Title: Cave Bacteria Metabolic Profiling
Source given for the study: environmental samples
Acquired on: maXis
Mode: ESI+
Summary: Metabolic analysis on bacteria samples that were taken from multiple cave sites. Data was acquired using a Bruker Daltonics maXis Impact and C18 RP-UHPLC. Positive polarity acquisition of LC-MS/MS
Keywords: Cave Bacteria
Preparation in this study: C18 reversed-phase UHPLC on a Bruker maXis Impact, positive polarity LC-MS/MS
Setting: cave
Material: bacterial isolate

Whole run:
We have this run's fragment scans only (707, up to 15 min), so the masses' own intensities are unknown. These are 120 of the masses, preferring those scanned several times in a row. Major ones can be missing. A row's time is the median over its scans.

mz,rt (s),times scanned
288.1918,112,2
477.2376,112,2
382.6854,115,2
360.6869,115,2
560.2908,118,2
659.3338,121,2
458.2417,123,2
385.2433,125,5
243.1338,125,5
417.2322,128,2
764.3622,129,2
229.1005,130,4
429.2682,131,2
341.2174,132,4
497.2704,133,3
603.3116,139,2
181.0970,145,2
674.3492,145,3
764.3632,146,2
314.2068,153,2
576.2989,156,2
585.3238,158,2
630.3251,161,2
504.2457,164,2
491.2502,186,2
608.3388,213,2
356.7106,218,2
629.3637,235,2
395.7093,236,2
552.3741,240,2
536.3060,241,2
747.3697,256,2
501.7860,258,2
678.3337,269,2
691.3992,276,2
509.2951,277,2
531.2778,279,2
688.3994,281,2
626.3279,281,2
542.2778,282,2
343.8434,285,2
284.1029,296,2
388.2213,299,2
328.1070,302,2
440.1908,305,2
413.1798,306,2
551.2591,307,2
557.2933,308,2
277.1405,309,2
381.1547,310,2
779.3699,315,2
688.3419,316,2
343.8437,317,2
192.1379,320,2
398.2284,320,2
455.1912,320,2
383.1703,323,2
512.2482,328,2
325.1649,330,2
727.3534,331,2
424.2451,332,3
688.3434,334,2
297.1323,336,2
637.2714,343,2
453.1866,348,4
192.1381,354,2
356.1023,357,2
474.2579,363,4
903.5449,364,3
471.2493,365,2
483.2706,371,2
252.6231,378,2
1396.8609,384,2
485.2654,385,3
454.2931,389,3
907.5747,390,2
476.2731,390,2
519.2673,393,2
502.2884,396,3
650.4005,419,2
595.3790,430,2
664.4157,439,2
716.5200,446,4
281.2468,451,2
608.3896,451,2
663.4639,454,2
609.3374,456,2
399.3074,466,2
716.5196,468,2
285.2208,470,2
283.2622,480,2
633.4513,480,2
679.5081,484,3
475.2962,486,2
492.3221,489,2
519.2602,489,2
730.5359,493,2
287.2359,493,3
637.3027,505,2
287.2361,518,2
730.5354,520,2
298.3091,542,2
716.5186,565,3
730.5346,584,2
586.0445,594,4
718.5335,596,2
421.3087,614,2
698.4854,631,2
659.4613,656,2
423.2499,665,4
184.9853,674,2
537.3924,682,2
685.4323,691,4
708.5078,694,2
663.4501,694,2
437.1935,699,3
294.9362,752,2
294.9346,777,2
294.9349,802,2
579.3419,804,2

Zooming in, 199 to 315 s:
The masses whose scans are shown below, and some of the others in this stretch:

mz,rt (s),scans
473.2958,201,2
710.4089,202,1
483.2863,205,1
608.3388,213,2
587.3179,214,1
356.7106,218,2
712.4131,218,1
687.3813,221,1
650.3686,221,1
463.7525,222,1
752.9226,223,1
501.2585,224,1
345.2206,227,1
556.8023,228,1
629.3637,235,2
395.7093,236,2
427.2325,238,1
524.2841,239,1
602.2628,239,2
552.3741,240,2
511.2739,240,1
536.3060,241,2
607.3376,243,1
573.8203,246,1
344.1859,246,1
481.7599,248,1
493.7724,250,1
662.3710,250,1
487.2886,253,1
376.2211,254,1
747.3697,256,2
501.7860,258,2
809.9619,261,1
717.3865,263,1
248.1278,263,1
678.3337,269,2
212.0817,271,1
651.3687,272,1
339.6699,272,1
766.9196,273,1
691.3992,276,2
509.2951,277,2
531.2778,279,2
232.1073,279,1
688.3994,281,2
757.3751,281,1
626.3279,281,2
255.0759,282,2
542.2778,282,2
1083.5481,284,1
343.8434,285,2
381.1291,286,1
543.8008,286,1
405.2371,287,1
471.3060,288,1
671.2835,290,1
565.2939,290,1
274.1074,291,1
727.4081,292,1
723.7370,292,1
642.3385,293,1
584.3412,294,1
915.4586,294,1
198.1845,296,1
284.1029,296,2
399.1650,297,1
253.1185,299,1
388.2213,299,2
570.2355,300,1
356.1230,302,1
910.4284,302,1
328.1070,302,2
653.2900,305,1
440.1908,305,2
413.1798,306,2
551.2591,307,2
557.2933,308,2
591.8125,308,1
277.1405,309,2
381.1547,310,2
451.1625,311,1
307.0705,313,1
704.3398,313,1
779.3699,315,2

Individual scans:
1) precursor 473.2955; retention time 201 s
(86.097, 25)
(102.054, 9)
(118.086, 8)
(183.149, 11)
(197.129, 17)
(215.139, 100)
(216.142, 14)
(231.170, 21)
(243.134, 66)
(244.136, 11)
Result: C22H41N4O7+; most likely C22H40N4O7 as [M+H]+. No structure assigned.
Assigned peaks:
- m/z 86.097 C5H12N+
- m/z 102.054 C4H8NO2+
- m/z 118.086 C5H12NO2+
- m/z 183.149 C10H19N2O+
- m/z 197.129 C10H17N2O2+
- m/z 215.139 C10H19N2O3+
- m/z 231.170 C11H23N2O3+
- m/z 243.134 C11H19N2O4+

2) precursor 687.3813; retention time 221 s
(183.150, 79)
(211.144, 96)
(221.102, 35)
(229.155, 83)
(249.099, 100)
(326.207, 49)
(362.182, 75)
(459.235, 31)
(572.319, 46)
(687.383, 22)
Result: C33H51N8O8+; most likely C33H50N8O8 as [M+H]+. No structure assigned.
Structure candidates for C33H50N8O8 [M+H]+, most likely first:
- CC(C)CC(NC(=O)C1CCCN1C(=O)C(CC(C)C)NC(=O)C(Cc1cnc[nH]1)NC(=O)C1CCC(=O)N1)C(=O)N1CCCC1C(=O)O (in silico) (7%)
- CCC(C)C(NC(=O)C1CCCN1C(=O)C(CC(C)C)NC(=O)C(Cc1cnc[nH]1)NC(=O)C1CCC(=O)N1)C(=O)N1CCCC1C(=O)O (in silico) (5%)
- none of these (88%)
Assigned peaks:
- m/z 183.150 C10H19N2O+
- m/z 229.155 C11H21N2O3+
- m/z 687.383 precursor

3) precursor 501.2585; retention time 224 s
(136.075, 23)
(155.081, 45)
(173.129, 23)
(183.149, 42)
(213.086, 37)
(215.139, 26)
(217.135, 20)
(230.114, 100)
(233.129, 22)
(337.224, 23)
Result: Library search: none. No confident formula.

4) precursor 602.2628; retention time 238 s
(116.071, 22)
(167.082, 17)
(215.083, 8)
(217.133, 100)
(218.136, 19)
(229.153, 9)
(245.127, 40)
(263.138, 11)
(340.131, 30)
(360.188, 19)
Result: C29H40N5O7S+; most likely C29H39N5O7S as [M+H]+. No structure assigned.
Structure candidates for C29H39N5O7S [M+H]+, most likely first:
- CSCCC(NC(=O)C1CCC(=O)N1)C(=O)N1CCCC1C(=O)NC(Cc1ccccc1)C(=O)N1CCCC1C(=O)O (in silico) (22%)
- none of these (78%)
Assigned peaks:
- m/z 116.071 C5H10NO2+
- m/z 167.082 C8H11N2O2+
- m/z 217.133 C13H17N2O+
- m/z 229.153 C11H21N2O3+

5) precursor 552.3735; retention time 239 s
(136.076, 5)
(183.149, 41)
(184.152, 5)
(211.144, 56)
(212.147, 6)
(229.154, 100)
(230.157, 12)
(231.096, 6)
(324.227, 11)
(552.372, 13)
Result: C28H50N5O6+; most likely C28H49N5O6 as [M+H]+. No structure assigned.
Structure candidates for C28H49N5O6 [M+H]+, most likely first:
- CC(C)CC(N)C(=O)N1CCCC1C(=O)NC(CC(C)C)C(=O)N1CCCC1C(=O)NC(CC(C)C)C(=O)O (33%)
- CCC(C)C(N)C(=O)N1CCCC1C(=O)NC(C(=O)N1CCCC1C(=O)NC(C(=O)O)C(C)CC)C(C)CC (in silico) (10%)
- none of these (57%)
Assigned peaks:
- m/z 136.076 C8H10NO+
- m/z 183.149 C10H19N2O+
- m/z 211.144 C11H19N2O2+
- m/z 229.154 C11H21N2O3+
- m/z 231.096 C9H15N2O5+
- m/z 552.372 precursor

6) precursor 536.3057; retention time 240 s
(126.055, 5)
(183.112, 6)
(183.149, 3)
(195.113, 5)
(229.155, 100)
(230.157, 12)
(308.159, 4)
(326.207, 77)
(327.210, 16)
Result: C26H42N5O7+; most likely C26H41N5O7 as [M+H]+. No structure assigned. Class: Polypeptides.
Structure candidates for C26H41N5O7 [M+H]+, most likely first:
- CCC(C)C(NC(=O)C1CCCN1C(=O)C1CCCN1C(=O)C(NC(=O)C1CCC(=O)N1)C(C)C)C(=O)O (in silico) (10%)
- CC(C)CC(NC(=O)C1CCCN1C(=O)C1CCCN1C(=O)C(NC(=O)C1CCC(=O)N1)C(C)C)C(=O)O (in silico) (6%)
- none of these (84%)
Assigned peaks:
- m/z 126.055 C6H8NO2+
- m/z 183.112 C9H15N2O2+
- m/z 195.113 C10H15N2O2+
- m/z 229.155 C11H21N2O3+

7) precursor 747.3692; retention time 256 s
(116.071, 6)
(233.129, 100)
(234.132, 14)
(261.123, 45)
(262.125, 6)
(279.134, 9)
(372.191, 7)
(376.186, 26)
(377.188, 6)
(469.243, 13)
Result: C39H51N6O9+; most likely C39H50N6O9 as [M+H]+. No structure assigned.
Assigned peaks:
- m/z 116.071 C5H10NO2+
- m/z 233.129 C13H17N2O2+
- m/z 261.123 C14H17N2O3+

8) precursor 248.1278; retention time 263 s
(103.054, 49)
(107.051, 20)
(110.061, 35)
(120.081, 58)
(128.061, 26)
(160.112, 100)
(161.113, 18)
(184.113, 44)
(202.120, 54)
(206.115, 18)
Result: C14H18NO3+; most likely C14H17NO3 as [M+H]+. No structure assigned. Class: Carboxylic acids and derivatives.
Assigned peaks:
- m/z 103.054 C8H7+
- m/z 107.051 C7H7O+
- m/z 110.061 C6H8NO+
- m/z 120.081 C8H10N+
- m/z 160.112 C11H14N+ loss of C3H4O3
- m/z 184.113 C13H14N+ loss of CH2O2 + H2O
- m/z 202.120 C13H16NO+ loss of CH2O2

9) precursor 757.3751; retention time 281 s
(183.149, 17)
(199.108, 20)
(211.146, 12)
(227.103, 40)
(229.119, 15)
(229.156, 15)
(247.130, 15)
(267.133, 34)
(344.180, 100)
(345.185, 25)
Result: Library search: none. No confident formula.

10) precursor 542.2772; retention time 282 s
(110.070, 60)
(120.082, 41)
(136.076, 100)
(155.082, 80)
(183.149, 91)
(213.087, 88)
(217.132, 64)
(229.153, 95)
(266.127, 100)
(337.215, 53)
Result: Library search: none. No confident formula.

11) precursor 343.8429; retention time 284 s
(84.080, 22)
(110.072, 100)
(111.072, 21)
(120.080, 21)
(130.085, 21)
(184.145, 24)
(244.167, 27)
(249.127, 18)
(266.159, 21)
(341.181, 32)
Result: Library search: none. No confident formula. Fragments with one fitting formula: 84.080 C5H10N+. Possible markers: 84.080 (lysine or pipecolate immonium).

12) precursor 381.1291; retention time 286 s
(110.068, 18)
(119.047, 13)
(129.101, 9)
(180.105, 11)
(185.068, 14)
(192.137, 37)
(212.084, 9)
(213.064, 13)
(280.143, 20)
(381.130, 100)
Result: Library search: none. No confident formula.

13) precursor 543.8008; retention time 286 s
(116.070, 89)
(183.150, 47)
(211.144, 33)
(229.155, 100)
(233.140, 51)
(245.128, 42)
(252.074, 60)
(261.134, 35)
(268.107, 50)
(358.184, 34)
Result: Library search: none. No confident formula. Fragments with one fitting formula: 116.070 C5H10NO2+.

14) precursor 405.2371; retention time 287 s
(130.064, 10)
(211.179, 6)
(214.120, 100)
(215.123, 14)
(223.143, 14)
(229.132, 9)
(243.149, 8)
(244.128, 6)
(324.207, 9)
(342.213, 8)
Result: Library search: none. Formula candidates: C22H33N2O5+, score 0.17.

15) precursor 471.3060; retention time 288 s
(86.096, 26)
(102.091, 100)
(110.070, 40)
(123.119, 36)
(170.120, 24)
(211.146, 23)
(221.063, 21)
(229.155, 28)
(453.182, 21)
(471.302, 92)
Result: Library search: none. No confident formula. Fragments with one fitting formula: 86.096 C5H12N+. Possible markers: 86.096 (leucine or isoleucine immonium).

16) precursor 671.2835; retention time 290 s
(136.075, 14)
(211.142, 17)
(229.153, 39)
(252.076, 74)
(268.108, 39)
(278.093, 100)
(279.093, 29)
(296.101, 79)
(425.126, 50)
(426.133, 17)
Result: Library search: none. No confident formula.

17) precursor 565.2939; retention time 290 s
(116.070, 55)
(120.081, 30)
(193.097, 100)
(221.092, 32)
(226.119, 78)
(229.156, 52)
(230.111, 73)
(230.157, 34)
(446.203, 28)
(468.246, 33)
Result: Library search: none. No confident formula. Fragments with one fitting formula: 116.070 C5H10NO2+.

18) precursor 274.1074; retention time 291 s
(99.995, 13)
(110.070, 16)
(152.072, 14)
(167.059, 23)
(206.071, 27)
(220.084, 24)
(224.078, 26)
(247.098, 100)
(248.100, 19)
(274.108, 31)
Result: Tentative composition C16H12N5+. This scan alone may not settle the call.

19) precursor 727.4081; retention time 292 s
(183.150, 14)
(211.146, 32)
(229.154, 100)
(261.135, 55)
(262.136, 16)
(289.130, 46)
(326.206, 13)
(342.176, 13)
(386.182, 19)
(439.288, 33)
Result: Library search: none. No confident formula.

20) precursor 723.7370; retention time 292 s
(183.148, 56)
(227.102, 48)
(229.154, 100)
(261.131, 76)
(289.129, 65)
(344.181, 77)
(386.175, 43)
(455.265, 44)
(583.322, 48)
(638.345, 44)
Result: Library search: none. No confident formula.

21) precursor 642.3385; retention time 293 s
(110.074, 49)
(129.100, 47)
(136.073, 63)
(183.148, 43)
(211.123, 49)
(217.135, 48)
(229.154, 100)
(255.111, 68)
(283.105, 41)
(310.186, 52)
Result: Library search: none. No confident formula.

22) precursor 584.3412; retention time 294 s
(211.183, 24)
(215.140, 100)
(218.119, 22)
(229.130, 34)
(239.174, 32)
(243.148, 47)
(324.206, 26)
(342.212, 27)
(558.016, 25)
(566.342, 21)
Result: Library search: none. No confident formula.

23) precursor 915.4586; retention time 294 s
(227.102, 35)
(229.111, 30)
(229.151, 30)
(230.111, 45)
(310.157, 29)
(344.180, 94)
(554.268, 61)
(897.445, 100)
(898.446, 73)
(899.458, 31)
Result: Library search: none. No confident formula. Losses from the precursor: H2O to 897.445.

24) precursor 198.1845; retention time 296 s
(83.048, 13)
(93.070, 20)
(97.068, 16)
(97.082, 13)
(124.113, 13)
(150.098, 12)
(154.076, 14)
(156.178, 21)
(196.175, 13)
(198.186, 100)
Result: Tentative composition C12H24NO+.

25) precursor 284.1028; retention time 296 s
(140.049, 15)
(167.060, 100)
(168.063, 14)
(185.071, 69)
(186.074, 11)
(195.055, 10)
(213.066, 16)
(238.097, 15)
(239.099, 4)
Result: [M+H]+ of C15H13N3O3; best candidate, uncertain: 2-(9H-pyrido[3,4-b]indole-3-carbonylamino)propanoic acid, CC(NC(=O)c1cc2c(cn1)[nH]c1ccccc12)C(=O)O.
Structure candidates for C15H13N3O3 [M+H]+, most likely first:
- 2-(9H-pyrido[3,4-b]indole-3-carbonylamino)propanoic acid, CC(NC(=O)c1cc2c(cn1)[nH]c1ccccc12)C(=O)O (51%)
- CC(NC(=O)c1nccc2c1[nH]c1ccccc12)C(=O)O (in silico) (8%)
- none of these (41%)
Assigned peaks:
- m/z 140.049 C10H6N+
- m/z 167.060 C11H7N2+
- m/z 185.071 C11H9N2O+ loss of C4H5NO2
- m/z 195.055 C12H7N2O+ loss of C3H7NO2
- m/z 213.066 C12H9N2O2+ loss of C3H5NO
- m/z 238.097 C14H12N3O+ loss of CH2O2

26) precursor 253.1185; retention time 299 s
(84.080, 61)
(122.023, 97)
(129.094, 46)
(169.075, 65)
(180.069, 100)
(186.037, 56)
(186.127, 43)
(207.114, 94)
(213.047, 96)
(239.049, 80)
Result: Tentative composition C12H17N2O4+. Some main peaks are unassigned, so the spectrum may be mixed.

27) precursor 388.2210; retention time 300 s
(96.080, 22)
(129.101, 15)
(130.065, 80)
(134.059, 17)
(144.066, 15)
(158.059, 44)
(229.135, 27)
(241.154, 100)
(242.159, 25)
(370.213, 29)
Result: Tentative composition C21H30N3O4+. This scan alone may not settle the call.
Assigned peaks:
- m/z 96.080 C6H10N+
- m/z 129.101 C6H13N2O+
- m/z 130.065 C9H8N+
- m/z 134.059 C8H8NO+
- m/z 144.066 C6H10NO3+
- m/z 158.059 C10H8NO+
- m/z 229.135 C14H17N2O+
- m/z 241.154 C12H21N2O3+
- m/z 370.213 C21H28N3O3+ loss of H2O

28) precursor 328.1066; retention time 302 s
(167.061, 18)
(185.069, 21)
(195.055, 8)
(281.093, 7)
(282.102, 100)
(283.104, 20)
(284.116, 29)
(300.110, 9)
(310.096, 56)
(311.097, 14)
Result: C20H14N3O2+; most likely C20H13N3O2 as [M+H]+. No structure assigned.
Structure candidates for C20H13N3O2 [M+H]+, most likely first:
- 1-(1H-indol-3-yl)-9H-pyrido[3,4-b]indole-3-carboxylic acid, O=C(O)c1cc2c([nH]c3ccccc32)c(-c2c[nH]c3ccccc23)n1 (45%)
- Bisindolylmaleimide, O=C1N=C(O)C(c2c[nH]c3ccccc23)=C1c1c[nH]c2ccccc12 (3%)
- none of these (52%)
Assigned peaks:
- m/z 167.061 C11H7N2+
- m/z 185.069 C11H9N2O+
- m/z 195.055 C12H7N2O+
- m/z 282.102 C19H12N3+ loss of CH2O2
- m/z 284.116 C19H14N3+ loss of CO2
- m/z 300.110 C19H14N3O+ loss of CO
- m/z 310.096 C20H12N3O+ loss of H2O

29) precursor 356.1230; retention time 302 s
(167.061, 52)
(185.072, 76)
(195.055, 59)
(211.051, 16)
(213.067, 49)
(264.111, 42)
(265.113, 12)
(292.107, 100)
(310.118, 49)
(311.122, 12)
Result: C18H18N3O5+; most likely C18H17N3O5 as [M+H]+. No structure assigned.
Structure candidates for C18H17N3O5 [M+H]+, most likely first:
- CC(C)C(NC(=O)c1nc(C(=O)O)cc2c1[nH]c1ccccc12)C(=O)O (in silico) (21%)
- none of these (79%)
Assigned peaks:
- m/z 167.061 C11H7N2+
- m/z 185.072 C11H9N2O+
- m/z 195.055 C12H7N2O+
- m/z 211.051 C12H7N2O2+
- m/z 213.067 C12H9N2O2+
- m/z 292.107 C17H14N3O2+ loss of CH2O2 + H2O
- m/z 310.118 C17H16N3O3+ loss of CH2O2

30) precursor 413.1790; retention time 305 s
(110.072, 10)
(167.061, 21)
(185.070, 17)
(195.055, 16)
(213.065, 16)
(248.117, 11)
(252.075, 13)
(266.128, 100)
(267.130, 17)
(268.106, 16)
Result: Likely CC(C)C(NC(=O)c1cc2c(cn1)[nH]c1ccccc12)C(=O)NC(C(=O)O)C(C)O or a close isomer (C21H24N4O5, [M+H]+).
Assigned peaks:
- m/z 110.072 C5H8N3+
- m/z 167.061 C11H7N2+
- m/z 185.070 C11H9N2O+
- m/z 195.055 C12H7N2O+
- m/z 213.065 C12H9N2O2+
- m/z 248.117 C16H14N3+
- m/z 252.075 C14H10N3O2+
- m/z 266.128 C16H16N3O+
- m/z 268.106 C15H14N3O2+

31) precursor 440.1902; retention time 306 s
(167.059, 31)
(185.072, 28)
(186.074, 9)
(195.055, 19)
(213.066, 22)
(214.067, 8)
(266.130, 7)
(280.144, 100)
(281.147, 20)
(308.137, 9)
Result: C22H26N5O5+; most likely C22H25N5O5 as [M+H]+. No structure assigned.
Structure candidates for C22H25N5O5 [M+H]+, most likely first:
- CC(C)CC(NC(=O)c1cc2c(cn1)[nH]c1ccccc12)C(=O)NC(CC(N)=O)C(=O)O (in silico) (18%)
- none of these (82%)
Assigned peaks:
- m/z 167.059 C11H7N2+
- m/z 185.072 C11H9N2O+
- m/z 195.055 C12H7N2O+
- m/z 213.066 C12H9N2O2+
- m/z 266.130 C16H16N3O+
- m/z 280.144 C17H18N3O+

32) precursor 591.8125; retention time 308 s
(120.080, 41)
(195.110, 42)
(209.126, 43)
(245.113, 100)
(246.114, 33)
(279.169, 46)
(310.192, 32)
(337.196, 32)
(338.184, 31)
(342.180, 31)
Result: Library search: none. No confident formula.

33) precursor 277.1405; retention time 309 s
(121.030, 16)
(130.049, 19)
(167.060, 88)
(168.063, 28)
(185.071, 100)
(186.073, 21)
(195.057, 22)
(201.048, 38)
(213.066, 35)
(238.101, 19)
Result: Tentative composition C14H22NaO4+. Another ion of the same compound would help confirm this. Some main peaks are unassigned, so the spectrum may be mixed.

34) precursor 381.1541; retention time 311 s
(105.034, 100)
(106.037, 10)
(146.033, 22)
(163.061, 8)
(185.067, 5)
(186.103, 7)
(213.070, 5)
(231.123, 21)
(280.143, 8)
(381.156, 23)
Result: Tentative composition C17H26NaO8+. The call may need more than this one scan.
Assigned peaks:
- m/z 105.034 C7H5O+
- m/z 163.061 C6H11O5+
- m/z 185.067 C5H13O7+
- m/z 381.156 precursor

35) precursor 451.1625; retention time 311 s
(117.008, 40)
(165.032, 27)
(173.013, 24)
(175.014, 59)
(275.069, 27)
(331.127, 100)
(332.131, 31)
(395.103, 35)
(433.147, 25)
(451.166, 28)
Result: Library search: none. No confident formula. Losses from the precursor: C4H8 to 395.103.

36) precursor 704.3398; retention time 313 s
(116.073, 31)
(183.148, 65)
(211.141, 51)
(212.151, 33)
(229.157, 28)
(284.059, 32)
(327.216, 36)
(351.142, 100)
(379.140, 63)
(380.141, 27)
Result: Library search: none. No confident formula.

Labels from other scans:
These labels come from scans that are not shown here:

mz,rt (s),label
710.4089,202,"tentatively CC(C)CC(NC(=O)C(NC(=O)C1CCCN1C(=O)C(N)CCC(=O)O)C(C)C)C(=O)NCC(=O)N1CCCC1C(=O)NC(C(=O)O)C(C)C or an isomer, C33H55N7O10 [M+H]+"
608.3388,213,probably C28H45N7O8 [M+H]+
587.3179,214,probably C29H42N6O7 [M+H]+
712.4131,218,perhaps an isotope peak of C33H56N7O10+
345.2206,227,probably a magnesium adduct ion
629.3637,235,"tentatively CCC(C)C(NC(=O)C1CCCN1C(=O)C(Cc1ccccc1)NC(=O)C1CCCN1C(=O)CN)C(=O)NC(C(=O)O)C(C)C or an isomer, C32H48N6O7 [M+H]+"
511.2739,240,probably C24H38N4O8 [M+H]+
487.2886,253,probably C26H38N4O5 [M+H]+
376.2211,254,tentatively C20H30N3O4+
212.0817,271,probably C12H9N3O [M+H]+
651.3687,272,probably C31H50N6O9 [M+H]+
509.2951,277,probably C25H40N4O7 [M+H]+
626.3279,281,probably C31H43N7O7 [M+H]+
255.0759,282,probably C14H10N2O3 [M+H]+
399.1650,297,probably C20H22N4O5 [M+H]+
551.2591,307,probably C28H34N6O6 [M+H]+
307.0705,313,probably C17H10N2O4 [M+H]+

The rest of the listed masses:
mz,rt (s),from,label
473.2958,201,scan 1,probably C22H40N4O7 [M+H]+
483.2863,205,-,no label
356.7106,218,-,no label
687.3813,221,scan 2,probably C33H50N8O8 [M+H]+
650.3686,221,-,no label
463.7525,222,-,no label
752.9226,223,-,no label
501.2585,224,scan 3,no label
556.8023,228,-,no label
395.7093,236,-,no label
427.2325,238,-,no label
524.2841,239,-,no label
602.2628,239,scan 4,probably C29H39N5O7S [M+H]+
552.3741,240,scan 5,probably C28H49N5O6 [M+H]+
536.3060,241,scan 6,probably C26H41N5O7 [M+H]+
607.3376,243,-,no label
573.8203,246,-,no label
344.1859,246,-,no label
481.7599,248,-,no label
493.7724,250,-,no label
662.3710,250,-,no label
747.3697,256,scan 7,probably C39H50N6O9 [M+H]+
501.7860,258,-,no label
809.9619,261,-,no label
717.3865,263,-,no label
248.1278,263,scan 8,probably C14H17NO3 [M+H]+
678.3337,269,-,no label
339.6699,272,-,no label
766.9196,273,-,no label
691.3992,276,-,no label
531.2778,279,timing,probably [M+Na]+ of the molecule that gives 509.2951 (C25H40N4O7)
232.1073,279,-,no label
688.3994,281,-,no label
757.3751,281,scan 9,no label
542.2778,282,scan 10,no label
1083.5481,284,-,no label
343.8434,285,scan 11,no label
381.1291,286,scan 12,no label
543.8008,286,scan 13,no label
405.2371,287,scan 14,no label
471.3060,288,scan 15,no label
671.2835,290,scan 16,no label
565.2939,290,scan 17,no label
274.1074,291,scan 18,tentatively C16H12N5+
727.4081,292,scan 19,no label
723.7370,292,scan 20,no label
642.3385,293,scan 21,no label
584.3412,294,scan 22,no label
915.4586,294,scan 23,no label
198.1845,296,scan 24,tentatively C12H24NO+
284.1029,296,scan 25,"tentatively 2-(9H-pyrido[3,4-b]indole-3-carbonylamino)propanoic acid, C15H13N3O3 [M+H]+"
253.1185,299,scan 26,tentatively C12H17N2O4+ (the spectrum may be mixed)
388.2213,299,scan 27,tentatively C21H30N3O4+
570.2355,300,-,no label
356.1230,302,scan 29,probably C18H17N3O5 [M+H]+
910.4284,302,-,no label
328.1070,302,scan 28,probably C20H13N3O2 [M+H]+
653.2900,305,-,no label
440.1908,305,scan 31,probably C22H25N5O5 [M+H]+
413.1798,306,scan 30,"likely CC(C)C(NC(=O)c1cc2c(cn1)[nH]c1ccccc12)C(=O)NC(C(=O)O)C(C)O or an isomer, C21H24N4O5 [M+H]+"
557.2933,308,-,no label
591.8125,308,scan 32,no label
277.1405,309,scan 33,tentatively C14H22NaO4+ (the spectrum may be mixed)
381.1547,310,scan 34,tentatively C17H26NaO8+
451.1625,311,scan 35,no label
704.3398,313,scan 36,no label
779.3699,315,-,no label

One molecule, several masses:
- At 277 s, 2 masses probably come from one molecule, C25H40N4O7: 509.2951 [M+H]+ and 531.2778 [M+Na]+.